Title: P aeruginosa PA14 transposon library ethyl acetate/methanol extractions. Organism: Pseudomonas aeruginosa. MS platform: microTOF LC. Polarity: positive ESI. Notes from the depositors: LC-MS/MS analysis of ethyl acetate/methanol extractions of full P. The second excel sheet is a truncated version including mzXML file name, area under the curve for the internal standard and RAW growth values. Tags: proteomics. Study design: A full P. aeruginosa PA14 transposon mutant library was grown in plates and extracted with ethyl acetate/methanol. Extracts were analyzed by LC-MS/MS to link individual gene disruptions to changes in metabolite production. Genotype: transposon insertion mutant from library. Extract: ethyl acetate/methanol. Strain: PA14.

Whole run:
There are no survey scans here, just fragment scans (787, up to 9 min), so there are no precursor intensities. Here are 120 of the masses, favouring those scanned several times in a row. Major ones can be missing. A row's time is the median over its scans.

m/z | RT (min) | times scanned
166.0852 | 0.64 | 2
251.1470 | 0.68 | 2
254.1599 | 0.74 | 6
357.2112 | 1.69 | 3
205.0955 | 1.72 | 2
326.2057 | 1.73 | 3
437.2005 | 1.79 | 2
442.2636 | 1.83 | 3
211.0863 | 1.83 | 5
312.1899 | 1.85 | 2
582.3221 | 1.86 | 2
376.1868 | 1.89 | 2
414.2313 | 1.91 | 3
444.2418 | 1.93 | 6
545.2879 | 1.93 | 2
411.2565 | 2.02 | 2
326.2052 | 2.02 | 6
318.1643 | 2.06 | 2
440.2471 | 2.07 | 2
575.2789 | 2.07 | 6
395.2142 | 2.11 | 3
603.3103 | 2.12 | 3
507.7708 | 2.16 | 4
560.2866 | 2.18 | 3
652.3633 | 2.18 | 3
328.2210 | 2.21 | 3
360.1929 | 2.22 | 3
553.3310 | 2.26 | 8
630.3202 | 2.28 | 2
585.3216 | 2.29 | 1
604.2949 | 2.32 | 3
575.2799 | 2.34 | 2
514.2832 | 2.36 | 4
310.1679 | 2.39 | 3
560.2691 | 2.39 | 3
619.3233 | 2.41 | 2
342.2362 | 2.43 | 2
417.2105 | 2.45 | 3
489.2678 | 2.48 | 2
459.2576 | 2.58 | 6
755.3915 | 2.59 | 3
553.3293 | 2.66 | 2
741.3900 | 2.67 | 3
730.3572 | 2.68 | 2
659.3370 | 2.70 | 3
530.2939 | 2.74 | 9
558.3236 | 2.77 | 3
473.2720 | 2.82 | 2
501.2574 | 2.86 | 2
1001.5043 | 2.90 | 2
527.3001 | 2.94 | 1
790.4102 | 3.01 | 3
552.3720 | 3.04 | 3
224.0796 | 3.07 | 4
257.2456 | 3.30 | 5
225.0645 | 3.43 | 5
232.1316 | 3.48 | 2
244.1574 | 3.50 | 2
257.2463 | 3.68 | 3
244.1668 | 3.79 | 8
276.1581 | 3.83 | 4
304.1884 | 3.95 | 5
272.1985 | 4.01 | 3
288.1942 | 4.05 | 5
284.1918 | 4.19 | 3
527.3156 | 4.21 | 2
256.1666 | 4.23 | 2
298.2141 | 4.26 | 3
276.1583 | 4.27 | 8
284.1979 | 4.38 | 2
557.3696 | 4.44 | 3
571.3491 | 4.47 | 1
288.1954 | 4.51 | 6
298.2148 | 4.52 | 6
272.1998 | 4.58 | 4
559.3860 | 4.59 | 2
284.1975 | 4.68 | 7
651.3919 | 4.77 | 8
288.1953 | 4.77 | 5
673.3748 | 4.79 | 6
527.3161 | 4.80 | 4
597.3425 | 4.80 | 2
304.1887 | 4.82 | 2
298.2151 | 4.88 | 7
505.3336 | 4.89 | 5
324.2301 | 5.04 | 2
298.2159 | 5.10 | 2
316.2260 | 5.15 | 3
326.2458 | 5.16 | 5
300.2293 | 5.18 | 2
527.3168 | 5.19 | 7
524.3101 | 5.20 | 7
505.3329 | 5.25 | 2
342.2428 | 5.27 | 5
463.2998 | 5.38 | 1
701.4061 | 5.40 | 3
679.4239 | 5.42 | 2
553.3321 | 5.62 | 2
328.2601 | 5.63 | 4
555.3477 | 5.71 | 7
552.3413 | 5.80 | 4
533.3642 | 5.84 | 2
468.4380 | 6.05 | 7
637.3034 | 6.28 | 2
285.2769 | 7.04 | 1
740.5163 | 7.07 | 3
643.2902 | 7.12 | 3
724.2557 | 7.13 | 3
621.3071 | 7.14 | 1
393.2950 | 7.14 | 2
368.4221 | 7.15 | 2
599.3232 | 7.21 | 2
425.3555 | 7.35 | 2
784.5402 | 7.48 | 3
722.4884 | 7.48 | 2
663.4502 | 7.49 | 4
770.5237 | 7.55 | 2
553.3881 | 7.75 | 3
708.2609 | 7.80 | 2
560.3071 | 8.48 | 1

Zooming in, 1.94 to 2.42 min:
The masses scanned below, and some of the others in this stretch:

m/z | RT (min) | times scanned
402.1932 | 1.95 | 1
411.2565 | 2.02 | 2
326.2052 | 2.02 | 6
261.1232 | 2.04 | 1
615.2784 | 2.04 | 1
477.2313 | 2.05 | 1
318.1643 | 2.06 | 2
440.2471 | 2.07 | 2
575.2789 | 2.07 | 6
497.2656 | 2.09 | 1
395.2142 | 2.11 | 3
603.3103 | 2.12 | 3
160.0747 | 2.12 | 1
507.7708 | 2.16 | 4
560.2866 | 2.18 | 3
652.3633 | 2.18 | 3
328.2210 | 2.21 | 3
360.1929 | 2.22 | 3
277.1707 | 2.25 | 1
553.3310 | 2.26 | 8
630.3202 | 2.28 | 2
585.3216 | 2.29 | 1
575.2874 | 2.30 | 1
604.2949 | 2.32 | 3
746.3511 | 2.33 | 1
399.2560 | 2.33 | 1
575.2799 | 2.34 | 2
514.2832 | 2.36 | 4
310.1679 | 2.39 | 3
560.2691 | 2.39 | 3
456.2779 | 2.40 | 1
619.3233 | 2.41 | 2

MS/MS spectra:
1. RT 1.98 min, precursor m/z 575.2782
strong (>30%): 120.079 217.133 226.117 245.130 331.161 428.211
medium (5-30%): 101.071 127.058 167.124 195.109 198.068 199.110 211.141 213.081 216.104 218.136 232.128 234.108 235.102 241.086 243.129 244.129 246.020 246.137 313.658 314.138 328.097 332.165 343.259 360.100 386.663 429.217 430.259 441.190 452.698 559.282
Tentatively NC(=O)CCC(NC(=O)C1CCCN1C(=O)C1CCCN1C(=O)C(N)Cc1ccccc1)C(=O)NC(CO)C(=O)O or a related isomer (C27H38N6O8, [M+H]+). Class: Polypeptides. A better scan would help confirm this.
Peak assignments:
246.137 C12H16N5O+
244.129 C10H18N3O4+
243.129 C6H19N4O6+
235.102 C7H15N4O5+
234.108 C8H16N3O5+
232.128 C9H18N3O4+
226.117 C10H16N3O3+
217.133 C13H17N2O+
216.104 C13H14NO2+
213.081 C4H13N4O6+
211.141 C6H19N4O4+
195.109 C5H15N4O4+
120.079 C8H10N+
101.071 C4H9N2O+

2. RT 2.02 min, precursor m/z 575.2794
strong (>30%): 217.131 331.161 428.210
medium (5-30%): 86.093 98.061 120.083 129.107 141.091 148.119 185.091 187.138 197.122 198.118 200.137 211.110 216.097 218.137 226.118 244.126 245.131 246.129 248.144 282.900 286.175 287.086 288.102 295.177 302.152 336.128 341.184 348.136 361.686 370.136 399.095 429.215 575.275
Tentatively NC(=O)CCC(NC(=O)C1CCCN1C(=O)C1CCCN1C(=O)C(N)Cc1ccccc1)C(=O)NC(CO)C(=O)O or a related isomer (C27H38N6O8, [M+H]+). A better scan would help confirm this.
Peak assignments:
336.128 C14H18N5O5+
288.102 C19H14NO2+
248.144 C18H18N+
246.129 C18H16N+
244.126 C5H18N5O6+
226.118 C10H16N3O3+
216.097 C8H14N3O4+
185.091 C8H13N2O3+
141.091 C8H13O2+
98.061 C5H8NO+

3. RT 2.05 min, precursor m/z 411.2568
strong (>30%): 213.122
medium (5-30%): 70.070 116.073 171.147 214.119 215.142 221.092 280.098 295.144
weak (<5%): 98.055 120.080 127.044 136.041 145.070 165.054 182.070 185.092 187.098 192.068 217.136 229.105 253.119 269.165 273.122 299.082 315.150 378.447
Tentatively CC(C)C(N)C(=O)NC(C(=O)N1CCCC1C(=O)N1CCCC1C(=O)O)C(C)C or a related isomer (C20H34N4O5, [M+H]+).
Peak assignments:
253.119 C12H17N2O4+
221.092 C11H13N2O3+
215.142 C15H19O+
214.119 C9H16N3O3+
213.122 C10H17N2O3+
145.070 C4H9N4O2+

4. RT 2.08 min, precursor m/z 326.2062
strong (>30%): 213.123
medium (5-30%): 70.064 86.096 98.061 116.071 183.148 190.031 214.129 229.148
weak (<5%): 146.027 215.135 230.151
Tentatively Ile-Pro-Pro, CCC(C)C(N)C(=O)N1CCCC1C(=O)N1CCCC1C(=O)O or a related isomer (C16H27N3O4, [M+H]+). Class: Polypeptides.
Structure candidates for C16H27N3O4 [M+H]+, most likely first:
Ile-Pro-Pro, CCC(C)C(N)C(=O)N1CCCC1C(=O)N1CCCC1C(=O)O: 0.34
Leu-Pro-Pro, CC(C)CC(N)C(=O)N1CCCC1C(=O)N1CCCC1C(=O)O: 0.30
none of these: 0.36
Peak assignments:
213.123 C10H17N2O3+
183.148 C10H19N2O+
116.071 C5H10NO2+
98.061 C5H8NO+
86.096 C5H12N+
70.064 C4H8N+

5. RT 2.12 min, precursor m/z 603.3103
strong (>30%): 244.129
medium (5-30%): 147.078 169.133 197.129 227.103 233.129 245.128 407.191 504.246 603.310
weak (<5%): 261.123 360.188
[M+H]+ of C29H42N6O8; probably CC(C)C(N)C(=O)N1CCCC1C(=O)NC(Cc1ccc(O)cc1)C(=O)N1CCCC1C(=O)NC(CCC(N)=O)C(=O)O or a near isomer. Class: Polypeptides.
Peak assignments:
603.310 C29H43N6O8+ (precursor)
504.246 C24H34N5O7+
261.123 C14H17N2O3+
245.128 C14H17N2O2+
244.129 C10H18N3O4+
233.129 C13H17N2O2+
197.129 C10H17N2O2+
169.133 C9H17N2O+

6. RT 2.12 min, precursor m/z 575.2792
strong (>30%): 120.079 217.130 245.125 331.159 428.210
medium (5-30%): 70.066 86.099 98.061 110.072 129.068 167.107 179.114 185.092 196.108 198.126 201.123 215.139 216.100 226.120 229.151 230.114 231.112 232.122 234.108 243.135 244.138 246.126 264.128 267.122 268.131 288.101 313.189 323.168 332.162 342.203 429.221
Tentative composition C27H39N6O8+. A better scan would help confirm this.
Structure candidates for C27H38N6O8 [M+H]+, most likely first:
NC(=O)CCC(NC(=O)C1CCCN1C(=O)C1CCCN1C(=O)C(N)Cc1ccccc1)C(=O)NC(CO)C(=O)O: 0.24
none of these: 0.76
Peak assignments:
288.101 C19H14NO2+
264.128 C8H18N5O5+
245.125 C9H17N4O4+
244.138 C9H18N5O3+
234.108 C8H16N3O5+
232.122 C11H14N5O+
231.112 C13H15N2O2+
230.114 C9H16N3O4+
217.130 C8H17N4O3+
215.139 C10H19N2O3+
201.123 C9H17N2O3+
196.108 C9H14N3O2+
185.092 C8H13N2O3+
179.114 C5H15N4O3+
167.107 C10H15O2+
129.068 C5H9N2O2+
110.072 C5H8N3+
98.061 C5H8NO+
70.066 C4H8N+

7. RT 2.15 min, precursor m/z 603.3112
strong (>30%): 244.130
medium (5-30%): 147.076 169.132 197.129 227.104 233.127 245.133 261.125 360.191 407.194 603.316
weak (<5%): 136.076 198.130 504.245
[M+H]+ of C29H42N6O8; probably CC(C)C(N)C(=O)N1CCCC1C(=O)NC(Cc1ccc(O)cc1)C(=O)N1CCCC1C(=O)NC(CCC(N)=O)C(=O)O or a near isomer. Class: Polypeptides.
Peak assignments:
603.316 C29H43N6O8+ (precursor)
504.245 C24H34N5O7+
244.130 C10H18N3O4+
233.127 C13H17N2O2+
197.129 C10H17N2O2+
169.132 C9H17N2O+
147.076 C5H11N2O3+
136.076 C8H10NO+

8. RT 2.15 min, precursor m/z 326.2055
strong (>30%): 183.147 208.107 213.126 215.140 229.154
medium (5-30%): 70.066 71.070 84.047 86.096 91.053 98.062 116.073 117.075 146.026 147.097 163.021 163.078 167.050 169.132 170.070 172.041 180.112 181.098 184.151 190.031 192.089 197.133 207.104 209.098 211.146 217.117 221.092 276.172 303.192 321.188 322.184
Tentative composition C16H28N3O4+.
Structure candidates for C16H27N3O4 [M+H]+, most likely first:
Ile-Pro-Pro, CCC(C)C(N)C(=O)N1CCCC1C(=O)N1CCCC1C(=O)O: 0.21
Leu-Pro-Pro, CC(C)CC(N)C(=O)N1CCCC1C(=O)N1CCCC1C(=O)O: 0.10
Pro-Ile-Pro, CCC(C)C(NC(=O)C1CCCN1)C(=O)N1CCCC1C(=O)O: 0.07
Pro-Leu-Pro, CC(C)CC(NC(=O)C1CCCN1)C(=O)N1CCCC1C(=O)O: 0.05
none of these: 0.57
Peak assignments:
276.172 C15H22N3O2+
229.154 C11H21N2O3+
217.117 C9H17N2O4+
215.140 C10H19N2O3+
211.146 C11H19N2O2+
208.107 C10H14N3O2+
197.133 C15H17+
183.147 C10H19N2O+
181.098 C9H13N2O2+
180.112 C9H14N3O+
172.041 C10H6NO2+
170.070 C10H8N3+
169.132 C9H17N2O+
167.050 C12H7O+
98.062 C5H8NO+
91.053 C7H7+
86.096 C5H12N+
70.066 C4H8N+

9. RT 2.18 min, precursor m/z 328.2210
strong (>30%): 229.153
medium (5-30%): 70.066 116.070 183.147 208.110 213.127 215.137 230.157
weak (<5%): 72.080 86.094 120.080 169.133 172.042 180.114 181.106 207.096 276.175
Tentative composition C16H30N3O4+. A better scan would help confirm this.
Structure candidates for C16H29N3O4 [M+H]+, most likely first:
Ile-Pro-Val, CCC(C)C(N)C(=O)N1CCCC1C(=O)NC(C(=O)O)C(C)C: 0.14
CCC(C)C(NC(=O)C1CCCN1C(=O)C(N)C(C)C)C(=O)O: 0.07
Diprotin B, CC(C)CC(NC(=O)C1CCCN1C(=O)C(N)C(C)C)C(=O)O: 0.03
none of these: 0.76
Peak assignments:
229.153 C11H21N2O3+
215.137 C10H19N2O3+
213.127 C15H17O+
180.114 C9H14N3O+
169.133 C9H17N2O+
116.070 C5H10NO2+
72.080 C4H10N+
70.066 C4H8N+

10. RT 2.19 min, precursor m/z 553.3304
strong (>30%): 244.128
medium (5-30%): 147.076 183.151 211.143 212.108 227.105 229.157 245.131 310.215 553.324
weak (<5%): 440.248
C26H45N6O7+; most likely C26H44N6O7 as [M+H]+. No structure assigned. A better scan would help confirm this.
Peak assignments:
244.128 C10H18N3O4+
212.108 C14H14NO+
211.143 C11H19N2O2+
183.151 C10H19N2O+
147.076 C5H11N2O3+

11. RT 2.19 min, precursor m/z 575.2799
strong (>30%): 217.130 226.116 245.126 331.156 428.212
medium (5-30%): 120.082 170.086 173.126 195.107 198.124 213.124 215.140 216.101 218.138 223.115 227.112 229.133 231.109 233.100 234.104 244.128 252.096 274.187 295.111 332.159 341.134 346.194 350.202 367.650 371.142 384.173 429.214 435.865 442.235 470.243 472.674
Tentatively NC(=O)CCC(NC(=O)C1CCCN1C(=O)C1CCCN1C(=O)C(N)Cc1ccccc1)C(=O)NC(CO)C(=O)O or a related isomer (C27H38N6O8, [M+H]+). Class: Polypeptides. A better scan would help confirm this.
Peak assignments:
470.243 C24H32N5O5+
442.235 C24H32N3O5+
350.202 C13H28N5O6+
274.187 C11H24N5O3+
244.128 C10H18N3O4+
234.104 C15H12N3+
231.109 C8H15N4O4+
229.133 C14H17N2O+
217.130 C8H17N4O3+
216.101 C13H14NO2+
213.124 C10H17N2O3+
198.124 C9H16N3O2+
195.107 C5H15N4O4+
120.082 C8H10N+

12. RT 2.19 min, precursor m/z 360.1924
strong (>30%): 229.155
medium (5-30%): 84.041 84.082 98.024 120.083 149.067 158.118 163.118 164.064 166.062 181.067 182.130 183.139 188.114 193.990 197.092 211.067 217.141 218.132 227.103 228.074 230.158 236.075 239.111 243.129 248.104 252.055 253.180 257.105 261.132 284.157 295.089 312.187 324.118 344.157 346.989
Tentative composition C16H30N3O4S+. A better scan would help confirm this.
Structure candidates for C16H29N3O4S [M+H]+, most likely first:
Met-Pro-Ile, CCC(C)C(NC(=O)C1CCCN1C(=O)C(N)CCSC)C(=O)O: 0.22
Met-Pro-Leu, CSCCC(N)C(=O)N1CCCC1C(=O)NC(CC(C)C)C(=O)O: 0.09
CSCCC(N)C(=O)N1CCC(C(=O)NC(C(=O)O)C(C)C)CC1: 0.03
none of these: 0.66
Peak assignments:
253.180 C15H25O3+
248.104 C9H18N3O3S+
239.111 C13H19O2S+
229.155 C11H21N2O3+
227.103 C10H15N2O4+
218.132 C9H20N3OS+
197.092 C9H13N2O3+
183.139 C11H19O2+
182.130 C9H16N3O+
181.067 C10H13OS+
158.118 C8H16NO2+
120.083 C5H14NS+
98.024 C4H4NO2+
84.082 C5H10N+

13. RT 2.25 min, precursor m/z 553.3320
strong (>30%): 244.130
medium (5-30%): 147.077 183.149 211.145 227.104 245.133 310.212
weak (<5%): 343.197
Tentatively CC(C)CC(N)C(=O)N1CCCC1C(=O)NC(C(=O)N1CCCC1C(=O)NC(CCC(N)=O)C(=O)O)C(C)C or a related isomer (C26H44N6O7, [M+H]+).
Peak assignments:
310.212 C16H28N3O3+
211.145 C11H19N2O2+
183.149 C10H19N2O+
147.077 C5H11N2O3+

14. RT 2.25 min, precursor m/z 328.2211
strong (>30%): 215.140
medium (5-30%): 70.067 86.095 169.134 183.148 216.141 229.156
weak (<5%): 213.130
C16H30N3O4+; most likely C16H29N3O4 as [M+H]+. No structure assigned.
Structure candidates for C16H29N3O4 [M+H]+, most likely first:
Ile-Pro-Val, CCC(C)C(N)C(=O)N1CCCC1C(=O)NC(C(=O)O)C(C)C: 0.29
Leu-Pro-Val, CC(C)CC(N)C(=O)N1CCCC1C(=O)NC(C(=O)O)C(C)C: 0.10
CCC(C)C(NC(=O)C1CCCN1C(=O)C(N)C(C)C)C(=O)O: 0.03
none of these: 0.58
Peak assignments:
229.156 C11H21N2O3+
215.140 C10H19N2O3+
183.148 C10H19N2O+
169.134 C9H17N2O+
86.095 C5H12N+

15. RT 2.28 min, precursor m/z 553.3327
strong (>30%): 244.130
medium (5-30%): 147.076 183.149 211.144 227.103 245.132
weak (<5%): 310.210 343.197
Tentative composition C26H45N6O7+. A better scan would help confirm this.
Peak assignments:
244.130 C10H18N3O4+
211.144 C11H19N2O2+
183.149 C10H19N2O+
147.076 C5H11N2O3+

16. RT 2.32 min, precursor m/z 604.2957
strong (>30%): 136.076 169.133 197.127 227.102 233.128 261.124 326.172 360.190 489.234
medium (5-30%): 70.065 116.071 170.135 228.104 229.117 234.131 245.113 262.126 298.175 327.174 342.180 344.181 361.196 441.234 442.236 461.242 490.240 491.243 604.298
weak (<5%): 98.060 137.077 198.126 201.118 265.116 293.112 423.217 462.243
[M+H]+ of C29H41N5O9; probably beta-casochemotide-1, CC(C)C(NC(=O)C1CCCN1C(=O)C(N)Cc1ccc(O)cc1)C(=O)NC(CCC(=O)O)C(=O)N1CCCC1C(=O)O or a near isomer. Class: Polypeptides.
Peak assignments:
604.298 C29H42N5O9+ (precursor)
489.234 C24H33N4O7+
245.113 C10H17N2O5+
233.128 C13H17N2O2+
229.117 C10H17N2O4+
227.102 C10H15N2O4+
197.127 C10H17N2O2+
169.133 C9H17N2O+
136.076 C8H10NO+
116.071 C5H10NO2+
70.065 C4H8N+

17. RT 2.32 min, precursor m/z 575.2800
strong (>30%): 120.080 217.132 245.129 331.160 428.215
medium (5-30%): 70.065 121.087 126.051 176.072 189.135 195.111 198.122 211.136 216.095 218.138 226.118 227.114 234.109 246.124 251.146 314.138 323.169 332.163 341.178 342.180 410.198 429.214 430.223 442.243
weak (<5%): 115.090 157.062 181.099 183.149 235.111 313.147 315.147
[M+H]+ of C27H38N6O8; probably NC(=O)CCC(NC(=O)C1CCCN1C(=O)C1CCCN1C(=O)C(N)Cc1ccccc1)C(=O)NC(CO)C(=O)O or a near isomer. Class: Polypeptides.
Peak assignments:
246.124 C13H16N3O2+
245.129 C14H17N2O2+
234.109 C8H16N3O5+
226.118 C10H16N3O3+
217.132 C13H17N2O+
189.135 C7H17N4O2+
176.072 C10H10NO2+
157.062 C6H9N2O3+
121.087 C5H13O3+
120.080 C8H10N+
70.065 C4H8N+

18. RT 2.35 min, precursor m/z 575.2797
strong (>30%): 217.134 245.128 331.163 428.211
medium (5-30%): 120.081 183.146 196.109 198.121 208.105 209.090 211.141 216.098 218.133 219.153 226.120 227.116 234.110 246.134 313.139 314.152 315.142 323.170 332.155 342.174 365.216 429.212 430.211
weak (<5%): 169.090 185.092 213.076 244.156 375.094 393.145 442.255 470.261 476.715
[M+H]+ of C27H38N6O8; probably NC(=O)CCC(NC(=O)C1CCCN1C(=O)C1CCCN1C(=O)C(N)Cc1ccccc1)C(=O)NC(CO)C(=O)O or a near isomer. Class: Polypeptides.
Peak assignments:
393.145 C17H21N4O7+
375.094 C16H15N4O7+
332.155 C12H22N5O6+
245.128 C14H17N2O2+
217.134 C13H17N2O+
216.098 C8H14N3O4+
211.141 C6H19N4O4+
208.105 C5H14N5O4+
196.109 C9H14N3O2+
185.092 C8H13N2O3+
120.081 C8H10N+

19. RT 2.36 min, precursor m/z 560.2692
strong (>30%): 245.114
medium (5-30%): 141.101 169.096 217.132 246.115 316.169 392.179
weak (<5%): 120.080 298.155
[M+H]+ of C27H37N5O8; probably CC(N)C(=O)N1CCCC1C(=O)NC(Cc1ccccc1)C(=O)N1CCCC1C(=O)NC(CCC(=O)O)C(=O)O or a near isomer. Class: Polypeptides.
Peak assignments:
245.114 C10H17N2O5+
217.132 C13H17N2O+
169.096 C8H13N2O2+
141.101 C7H13N2O+
120.080 C8H10N+

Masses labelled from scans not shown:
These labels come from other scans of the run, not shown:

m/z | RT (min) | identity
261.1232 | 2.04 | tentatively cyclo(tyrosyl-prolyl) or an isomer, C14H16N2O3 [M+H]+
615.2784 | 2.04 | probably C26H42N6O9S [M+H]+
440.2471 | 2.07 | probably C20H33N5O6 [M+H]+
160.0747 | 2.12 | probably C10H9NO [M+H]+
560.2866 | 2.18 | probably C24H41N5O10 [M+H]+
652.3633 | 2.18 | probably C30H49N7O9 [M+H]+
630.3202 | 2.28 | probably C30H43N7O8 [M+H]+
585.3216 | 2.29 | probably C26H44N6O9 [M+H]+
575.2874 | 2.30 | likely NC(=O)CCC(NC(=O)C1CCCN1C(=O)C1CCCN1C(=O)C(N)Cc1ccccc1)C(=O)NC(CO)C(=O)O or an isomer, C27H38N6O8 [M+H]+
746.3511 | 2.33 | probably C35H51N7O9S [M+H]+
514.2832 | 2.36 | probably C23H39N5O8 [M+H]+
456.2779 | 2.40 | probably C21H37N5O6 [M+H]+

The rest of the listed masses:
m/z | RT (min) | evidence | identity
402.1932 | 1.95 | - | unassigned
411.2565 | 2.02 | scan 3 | tentatively CC(C)C(N)C(=O)NC(C(=O)N1CCCC1C(=O)N1CCCC1C(=O)O)C(C)C or an isomer, C20H34N4O5 [M+H]+
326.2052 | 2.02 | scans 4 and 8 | tentatively Ile-Pro-Pro or an isomer, C16H27N3O4 [M+H]+
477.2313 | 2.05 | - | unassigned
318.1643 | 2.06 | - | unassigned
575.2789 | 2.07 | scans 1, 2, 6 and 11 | tentatively NC(=O)CCC(NC(=O)C1CCCN1C(=O)C1CCCN1C(=O)C(N)Cc1ccccc1)C(=O)NC(CO)C(=O)O or an isomer, C27H38N6O8 [M+H]+
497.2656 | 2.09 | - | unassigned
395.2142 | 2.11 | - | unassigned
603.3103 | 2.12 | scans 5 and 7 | likely CC(C)C(N)C(=O)N1CCCC1C(=O)NC(Cc1ccc(O)cc1)C(=O)N1CCCC1C(=O)NC(CCC(N)=O)C(=O)O or an isomer, C29H42N6O8 [M+H]+
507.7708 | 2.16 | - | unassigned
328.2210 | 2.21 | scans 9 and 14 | probably C16H29N3O4 [M+H]+
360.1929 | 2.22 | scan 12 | tentatively C16H30N3O4S+
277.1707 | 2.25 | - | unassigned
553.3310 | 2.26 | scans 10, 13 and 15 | tentatively CC(C)CC(N)C(=O)N1CCCC1C(=O)NC(C(=O)N1CCCC1C(=O)NC(CCC(N)=O)C(=O)O)C(C)C or an isomer, C26H44N6O7 [M+H]+
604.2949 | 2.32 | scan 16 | likely beta-casochemotide-1 or an isomer, C29H41N5O9 [M+H]+
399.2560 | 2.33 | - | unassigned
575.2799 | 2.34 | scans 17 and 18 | likely NC(=O)CCC(NC(=O)C1CCCN1C(=O)C1CCCN1C(=O)C(N)Cc1ccccc1)C(=O)NC(CO)C(=O)O or an isomer, C27H38N6O8 [M+H]+
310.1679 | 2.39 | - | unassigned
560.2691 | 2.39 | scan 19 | likely CC(N)C(=O)N1CCCC1C(=O)NC(Cc1ccccc1)C(=O)N1CCCC1C(=O)NC(CCC(=O)O)C(=O)O or an isomer, C27H37N5O8 [M+H]+
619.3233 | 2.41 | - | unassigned